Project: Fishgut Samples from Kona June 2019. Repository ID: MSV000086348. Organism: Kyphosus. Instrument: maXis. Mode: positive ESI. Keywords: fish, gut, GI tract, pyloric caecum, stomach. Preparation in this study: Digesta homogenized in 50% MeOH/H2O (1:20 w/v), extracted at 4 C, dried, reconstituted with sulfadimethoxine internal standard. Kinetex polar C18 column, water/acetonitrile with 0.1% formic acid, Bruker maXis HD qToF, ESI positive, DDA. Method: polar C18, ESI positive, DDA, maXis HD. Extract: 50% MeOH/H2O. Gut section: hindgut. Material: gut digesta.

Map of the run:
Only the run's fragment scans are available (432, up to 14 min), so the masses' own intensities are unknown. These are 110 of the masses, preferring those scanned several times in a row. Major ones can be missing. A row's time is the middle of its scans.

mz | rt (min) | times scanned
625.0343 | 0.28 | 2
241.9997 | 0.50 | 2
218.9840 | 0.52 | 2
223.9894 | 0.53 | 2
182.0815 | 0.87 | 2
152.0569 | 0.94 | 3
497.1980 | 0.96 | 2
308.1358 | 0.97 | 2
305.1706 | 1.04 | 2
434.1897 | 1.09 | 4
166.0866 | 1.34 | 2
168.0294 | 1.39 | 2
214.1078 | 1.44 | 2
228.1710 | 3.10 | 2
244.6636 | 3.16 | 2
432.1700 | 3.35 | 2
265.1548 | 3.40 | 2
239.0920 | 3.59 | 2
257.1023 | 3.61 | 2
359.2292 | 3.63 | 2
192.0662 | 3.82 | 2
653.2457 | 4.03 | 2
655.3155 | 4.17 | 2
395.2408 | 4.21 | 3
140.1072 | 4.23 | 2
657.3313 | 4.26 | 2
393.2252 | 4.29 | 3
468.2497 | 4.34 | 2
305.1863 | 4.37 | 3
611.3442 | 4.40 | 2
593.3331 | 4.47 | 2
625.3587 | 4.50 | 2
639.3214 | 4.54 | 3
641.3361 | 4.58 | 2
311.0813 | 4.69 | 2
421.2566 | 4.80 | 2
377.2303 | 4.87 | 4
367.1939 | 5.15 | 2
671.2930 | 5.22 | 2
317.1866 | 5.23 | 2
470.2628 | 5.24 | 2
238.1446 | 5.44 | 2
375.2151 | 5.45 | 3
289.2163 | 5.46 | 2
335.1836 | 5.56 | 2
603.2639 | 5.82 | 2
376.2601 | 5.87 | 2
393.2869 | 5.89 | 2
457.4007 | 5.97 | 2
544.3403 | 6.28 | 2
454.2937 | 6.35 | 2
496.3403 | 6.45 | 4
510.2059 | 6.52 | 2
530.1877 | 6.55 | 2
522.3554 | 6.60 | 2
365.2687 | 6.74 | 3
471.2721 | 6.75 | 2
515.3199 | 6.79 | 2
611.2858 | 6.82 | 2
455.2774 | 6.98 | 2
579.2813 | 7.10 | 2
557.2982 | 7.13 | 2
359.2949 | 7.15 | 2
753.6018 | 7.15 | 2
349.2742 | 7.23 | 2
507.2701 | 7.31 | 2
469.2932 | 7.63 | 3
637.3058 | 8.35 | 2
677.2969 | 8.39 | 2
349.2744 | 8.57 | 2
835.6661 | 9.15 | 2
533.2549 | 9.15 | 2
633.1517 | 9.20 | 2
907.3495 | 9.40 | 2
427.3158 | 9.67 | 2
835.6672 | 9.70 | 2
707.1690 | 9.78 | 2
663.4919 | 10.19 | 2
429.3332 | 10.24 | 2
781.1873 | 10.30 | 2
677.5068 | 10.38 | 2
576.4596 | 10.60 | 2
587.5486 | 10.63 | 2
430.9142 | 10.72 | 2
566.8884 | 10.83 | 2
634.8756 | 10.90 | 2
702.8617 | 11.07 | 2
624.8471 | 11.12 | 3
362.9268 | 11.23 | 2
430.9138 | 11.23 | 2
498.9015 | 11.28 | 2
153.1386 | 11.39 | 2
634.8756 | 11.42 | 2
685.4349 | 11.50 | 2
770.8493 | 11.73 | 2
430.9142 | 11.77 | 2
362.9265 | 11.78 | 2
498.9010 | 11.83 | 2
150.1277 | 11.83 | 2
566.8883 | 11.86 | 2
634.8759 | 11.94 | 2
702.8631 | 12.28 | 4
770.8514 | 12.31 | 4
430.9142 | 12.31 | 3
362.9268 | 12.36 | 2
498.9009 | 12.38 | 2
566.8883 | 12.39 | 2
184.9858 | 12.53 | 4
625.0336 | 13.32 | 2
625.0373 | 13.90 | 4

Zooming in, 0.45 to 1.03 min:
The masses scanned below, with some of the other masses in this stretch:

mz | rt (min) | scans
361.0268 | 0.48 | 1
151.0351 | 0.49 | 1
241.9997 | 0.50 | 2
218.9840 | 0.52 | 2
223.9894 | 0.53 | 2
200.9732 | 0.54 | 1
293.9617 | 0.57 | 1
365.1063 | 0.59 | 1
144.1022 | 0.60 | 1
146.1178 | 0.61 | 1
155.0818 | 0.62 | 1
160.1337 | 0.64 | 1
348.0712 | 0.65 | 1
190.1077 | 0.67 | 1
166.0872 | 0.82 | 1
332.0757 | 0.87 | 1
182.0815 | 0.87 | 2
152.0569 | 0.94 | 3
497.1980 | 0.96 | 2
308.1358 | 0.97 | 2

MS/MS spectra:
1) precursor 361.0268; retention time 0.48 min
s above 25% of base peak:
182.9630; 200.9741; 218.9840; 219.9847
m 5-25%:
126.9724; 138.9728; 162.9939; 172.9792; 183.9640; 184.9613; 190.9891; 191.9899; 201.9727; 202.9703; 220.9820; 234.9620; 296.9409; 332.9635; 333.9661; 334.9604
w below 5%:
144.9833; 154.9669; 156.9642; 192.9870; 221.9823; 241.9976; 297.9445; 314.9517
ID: Likely inorganic or metal-containing ion.

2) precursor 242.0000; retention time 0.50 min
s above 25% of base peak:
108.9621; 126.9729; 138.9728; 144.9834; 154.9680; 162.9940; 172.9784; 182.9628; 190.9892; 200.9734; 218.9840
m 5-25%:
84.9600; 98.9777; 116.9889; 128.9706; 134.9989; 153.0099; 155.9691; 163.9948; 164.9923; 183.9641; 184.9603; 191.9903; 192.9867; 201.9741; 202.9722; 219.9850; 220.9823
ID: Likely inorganic or metal-containing ion.

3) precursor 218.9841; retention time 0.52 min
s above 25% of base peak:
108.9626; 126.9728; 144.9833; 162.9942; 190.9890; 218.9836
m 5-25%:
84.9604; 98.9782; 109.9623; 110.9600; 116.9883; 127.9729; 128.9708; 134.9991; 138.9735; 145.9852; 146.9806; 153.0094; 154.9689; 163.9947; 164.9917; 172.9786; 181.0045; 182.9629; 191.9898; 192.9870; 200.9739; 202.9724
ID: Likely inorganic or metal-containing ion.

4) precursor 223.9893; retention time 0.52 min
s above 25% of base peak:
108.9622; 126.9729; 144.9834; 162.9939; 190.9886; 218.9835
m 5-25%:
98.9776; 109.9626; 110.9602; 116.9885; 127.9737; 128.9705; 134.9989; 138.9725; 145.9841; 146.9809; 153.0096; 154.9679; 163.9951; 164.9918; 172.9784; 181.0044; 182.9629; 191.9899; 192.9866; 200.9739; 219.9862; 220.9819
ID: Likely inorganic or metal-containing ion.

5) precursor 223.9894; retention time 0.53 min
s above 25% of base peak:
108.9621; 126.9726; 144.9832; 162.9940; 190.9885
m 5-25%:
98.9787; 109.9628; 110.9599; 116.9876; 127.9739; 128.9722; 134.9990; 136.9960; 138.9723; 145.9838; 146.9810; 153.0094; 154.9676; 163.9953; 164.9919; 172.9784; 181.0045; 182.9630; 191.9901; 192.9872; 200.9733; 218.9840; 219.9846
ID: Likely inorganic or metal-containing ion.

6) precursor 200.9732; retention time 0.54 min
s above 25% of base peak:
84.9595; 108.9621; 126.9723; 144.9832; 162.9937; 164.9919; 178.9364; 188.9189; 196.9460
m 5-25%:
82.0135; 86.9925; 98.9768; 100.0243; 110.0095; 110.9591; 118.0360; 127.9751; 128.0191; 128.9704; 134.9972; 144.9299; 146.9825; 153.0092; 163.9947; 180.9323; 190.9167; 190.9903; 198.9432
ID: Precursor loses C2H2O3 to 126.9723.

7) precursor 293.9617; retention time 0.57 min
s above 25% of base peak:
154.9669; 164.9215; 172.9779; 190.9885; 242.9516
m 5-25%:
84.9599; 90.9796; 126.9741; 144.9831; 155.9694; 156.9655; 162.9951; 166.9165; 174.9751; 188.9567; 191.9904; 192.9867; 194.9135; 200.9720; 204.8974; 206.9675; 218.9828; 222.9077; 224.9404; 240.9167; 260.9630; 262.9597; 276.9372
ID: Likely inorganic or metal-containing ion.

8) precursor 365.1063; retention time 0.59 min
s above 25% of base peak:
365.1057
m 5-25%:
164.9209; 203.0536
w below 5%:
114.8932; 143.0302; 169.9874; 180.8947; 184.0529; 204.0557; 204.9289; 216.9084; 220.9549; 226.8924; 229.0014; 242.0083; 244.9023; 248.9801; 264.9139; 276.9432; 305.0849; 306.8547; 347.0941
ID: Precursor loses C2H4O2 to 305.0849, C6H10O5 to 203.0536. Fragment formulas: 347.0941 C12H20NaO10+, 305.0849 C10H18NaO9+, 203.0536 C6H12NaO6+. Ion C12H22NaO11+, likely [M+Na]+ of C12H22O11; structure open.

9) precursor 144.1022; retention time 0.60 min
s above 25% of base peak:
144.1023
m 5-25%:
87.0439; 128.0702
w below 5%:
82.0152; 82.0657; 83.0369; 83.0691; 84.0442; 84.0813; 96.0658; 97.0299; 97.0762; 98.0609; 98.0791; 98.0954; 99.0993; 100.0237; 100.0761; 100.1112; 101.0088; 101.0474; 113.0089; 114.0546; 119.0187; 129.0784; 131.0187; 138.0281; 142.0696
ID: Assigned product ions: 128.0702 C6H10NO2+, 114.0546 C5H8NO2+, 100.0761 C5H10NO+, 87.0439 C4H7O2+, 84.0813 C5H10N+, 82.0657 C5H8N+. Ion formula C7H14NO2+; adduct and structure open.

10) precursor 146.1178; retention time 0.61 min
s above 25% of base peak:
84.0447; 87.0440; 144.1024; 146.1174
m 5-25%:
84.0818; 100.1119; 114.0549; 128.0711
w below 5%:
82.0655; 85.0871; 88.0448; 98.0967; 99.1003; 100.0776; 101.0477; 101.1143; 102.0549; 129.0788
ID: Precursor loses CH2O2 to 100.1119, C3H9N to 87.0440. Ion formula C7H16NO2+; adduct and structure open.

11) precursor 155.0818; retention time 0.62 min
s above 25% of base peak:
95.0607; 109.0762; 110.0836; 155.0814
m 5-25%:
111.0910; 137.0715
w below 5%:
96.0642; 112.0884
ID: Fragment formulas: 137.0715 C7H9N2O+, 111.0910 C6H11N2+, 109.0762 C6H9N2+, 95.0607 C5H7N2+. Ion formula C7H11N2O2+; adduct and structure open.
Structure candidates for C7H10N2O2 [M+H]+, most likely first:
- 0.09 2-(3,5-dimethylimidazol-4-yl)acetic acid, Cc1ncn(C)c1CC(=O)O
- 0.03 2-(2,3-dimethylimidazol-4-yl)acetic acid, Cc1ncc(CC(=O)O)n1C
- 0.88 none of these

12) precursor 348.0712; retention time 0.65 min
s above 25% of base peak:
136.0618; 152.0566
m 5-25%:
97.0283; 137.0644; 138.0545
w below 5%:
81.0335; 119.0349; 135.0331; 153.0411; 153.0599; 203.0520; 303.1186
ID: [M+H]+ of C10H14N5O7P; probably 3'-AMP, Nc1ncnc2c1ncn2C1OC(CO)C(OP(=O)(O)O)C1O or a near isomer. Class: Purine nucleotides.
Structure candidates for C10H14N5O7P [M+H]+, most likely first:
- 0.43 3'-AMP, Nc1ncnc2c1ncn2C1OC(CO)C(OP(=O)(O)O)C1O
- 0.14 2'-Adenylic acid, Nc1ncnc2c1ncn2C1OC(CO)C(O)C1OP(=O)(O)O
- 0.05 adenosine 5'-monophosphate, Nc1ncnc2c1ncn2C1OC(COP(=O)(O)O)C(O)C1O
- 0.38 none of these

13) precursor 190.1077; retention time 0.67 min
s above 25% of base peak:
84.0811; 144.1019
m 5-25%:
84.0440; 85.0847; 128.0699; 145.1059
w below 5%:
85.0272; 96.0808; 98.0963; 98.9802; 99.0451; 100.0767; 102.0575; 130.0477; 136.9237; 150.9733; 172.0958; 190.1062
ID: Fragment formulas: 144.1019 C7H14NO2+, 128.0699 C6H10NO2+, 98.0963 C6H12N+, 84.0811 C5H10N+, 84.0440 C4H6NO+. Ion formula C8H16NO4+; adduct and structure open. Class: Carboxylic acids and derivatives.

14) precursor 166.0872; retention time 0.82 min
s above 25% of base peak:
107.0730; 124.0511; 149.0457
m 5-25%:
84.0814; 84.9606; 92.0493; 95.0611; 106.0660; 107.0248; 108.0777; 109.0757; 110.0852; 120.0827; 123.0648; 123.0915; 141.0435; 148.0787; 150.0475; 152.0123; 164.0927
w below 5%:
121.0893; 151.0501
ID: Fragments with one fitting formula: 106.0660 C7H8N+, 95.0611 C5H7N2+, 92.0493 C6H6N+, 84.0814 C5H10N+.

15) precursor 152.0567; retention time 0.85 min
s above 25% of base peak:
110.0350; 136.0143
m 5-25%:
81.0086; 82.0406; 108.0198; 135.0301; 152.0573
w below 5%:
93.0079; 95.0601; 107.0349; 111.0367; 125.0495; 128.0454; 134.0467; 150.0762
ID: Ion formula C5H6N5O+; adduct and structure open. Class: Imidazopyrimidines.

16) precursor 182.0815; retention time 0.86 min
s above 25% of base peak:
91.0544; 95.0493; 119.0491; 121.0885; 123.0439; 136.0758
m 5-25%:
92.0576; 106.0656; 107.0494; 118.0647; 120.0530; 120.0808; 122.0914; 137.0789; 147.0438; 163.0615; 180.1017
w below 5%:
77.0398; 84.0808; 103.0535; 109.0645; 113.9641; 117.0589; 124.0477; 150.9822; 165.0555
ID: Level 3: C9H11NO3 | [M+H]+ | Tyrosine or isomer | NC(Cc1ccc(O)cc1)C(=O)O. (Carboxylic acids and derivatives)

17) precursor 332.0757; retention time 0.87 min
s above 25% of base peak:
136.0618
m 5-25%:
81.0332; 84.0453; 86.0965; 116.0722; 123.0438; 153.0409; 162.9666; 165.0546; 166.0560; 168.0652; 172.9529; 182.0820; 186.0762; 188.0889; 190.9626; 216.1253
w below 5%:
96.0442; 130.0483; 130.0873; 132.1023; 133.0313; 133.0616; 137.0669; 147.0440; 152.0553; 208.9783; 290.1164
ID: Likely Deoxyadenosine monophosphate, Nc1ncnc2c1ncn2C1CC(O)C(COP(=O)(O)O)O1 (C10H14N5O6P, [M+H]+).
Structure candidates for C10H14N5O6P [M+H]+, most likely first:
- 0.81 Deoxyadenosine monophosphate, Nc1ncnc2c1ncn2C1CC(O)C(COP(=O)(O)O)O1
- 0.05 Nc1ncnc2c1ncn2C1CC(OP(=O)(O)O)C(CO)O1
- 0.05 Nc1ncc2ncn(C3CC(O)C(COP(=O)(O)O)O3)c2n1
- 0.09 none of these

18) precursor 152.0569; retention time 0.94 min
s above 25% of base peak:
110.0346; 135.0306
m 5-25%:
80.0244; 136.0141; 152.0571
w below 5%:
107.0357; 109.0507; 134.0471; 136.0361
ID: Peaks explained: 135.0306 C5H3N4O+, 110.0346 C4H4N3O+. Ion formula C5H6N5O+; adduct and structure open.

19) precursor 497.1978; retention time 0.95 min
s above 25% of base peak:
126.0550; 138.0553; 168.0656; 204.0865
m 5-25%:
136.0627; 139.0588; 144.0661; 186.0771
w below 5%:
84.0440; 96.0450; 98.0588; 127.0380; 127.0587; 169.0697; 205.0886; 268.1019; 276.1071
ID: C19H32N2O13, seen as [M+H]+. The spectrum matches (NAG)(NAM)-None, CC(=O)NC1C(OC2C(CO)OC(O)C(NC(C)=O)C2OC(C)C(=O)O)OC(CO)C(O)C1O (MSI level 2). No standard was run, so an isomer is possible. Class: Organic oxygen compounds > Organooxygen compounds.

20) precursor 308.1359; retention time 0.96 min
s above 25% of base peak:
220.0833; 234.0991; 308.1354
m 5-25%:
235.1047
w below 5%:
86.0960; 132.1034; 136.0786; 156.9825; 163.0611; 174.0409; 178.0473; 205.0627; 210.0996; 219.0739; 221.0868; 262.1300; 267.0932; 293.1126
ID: No annotation.

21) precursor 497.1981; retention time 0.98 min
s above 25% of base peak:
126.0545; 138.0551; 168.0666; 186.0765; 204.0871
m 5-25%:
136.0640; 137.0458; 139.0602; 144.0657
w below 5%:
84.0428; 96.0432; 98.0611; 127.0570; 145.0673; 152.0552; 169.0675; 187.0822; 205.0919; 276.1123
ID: Characteristic ions: 204.0871 HexNAc oxonium. Level 2: (NAG)(NAM)-None | C19H32N2O13 | [M+H]+ | CC(=O)NC1C(OC2C(CO)OC(O)C(NC(C)=O)C2OC(C)C(=O)O)OC(CO)C(O)C1O. (Organic oxygen compounds > Organooxygen compounds)

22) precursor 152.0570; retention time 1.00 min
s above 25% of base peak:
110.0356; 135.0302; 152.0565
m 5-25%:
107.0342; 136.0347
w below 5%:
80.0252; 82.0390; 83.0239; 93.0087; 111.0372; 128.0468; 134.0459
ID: Assigned ions: 135.0302 C5H3N4O+, 134.0459 C5H4N5+, 110.0356 C4H4N3O+. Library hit: guanine; C5H5N5O; [M+H]+; Nc1nc(=O)c2[nH]cnc2[nH]1. Ambiguous: Isoguanine (Nc1nc(=O)[nH]c2nc[nH]c12) fits too.

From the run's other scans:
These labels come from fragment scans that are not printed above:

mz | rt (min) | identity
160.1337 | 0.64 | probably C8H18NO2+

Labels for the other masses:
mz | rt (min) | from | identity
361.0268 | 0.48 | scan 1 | probably an inorganic or metal-containing ion
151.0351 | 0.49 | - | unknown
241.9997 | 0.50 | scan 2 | probably an inorganic or metal-containing ion
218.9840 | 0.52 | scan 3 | probably an inorganic or metal-containing ion
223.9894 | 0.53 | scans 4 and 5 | probably an inorganic or metal-containing ion
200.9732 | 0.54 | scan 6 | unknown
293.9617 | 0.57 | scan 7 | probably an inorganic or metal-containing ion
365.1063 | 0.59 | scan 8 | probably C12H22O11 [M+Na]+
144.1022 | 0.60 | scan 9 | C7H14NO2+
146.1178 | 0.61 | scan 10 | C7H16NO2+
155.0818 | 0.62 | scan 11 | C7H11N2O2+
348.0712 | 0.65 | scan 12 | likely 3'-AMP or an isomer, C10H14N5O7P [M+H]+
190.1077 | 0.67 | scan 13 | C8H16NO4+
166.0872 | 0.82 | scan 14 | unknown
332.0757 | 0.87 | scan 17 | likely Deoxyadenosine monophosphate, C10H14N5O6P [M+H]+
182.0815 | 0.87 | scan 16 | tentatively Tyrosine or an isomer, C9H11NO3 [M+H]+
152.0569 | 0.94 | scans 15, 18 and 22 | putatively guanine or an isomer, C5H5N5O [M+H]+
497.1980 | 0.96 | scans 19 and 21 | putatively (NAG)(NAM)-None, C19H32N2O13 [M+H]+
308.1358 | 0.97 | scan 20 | unknown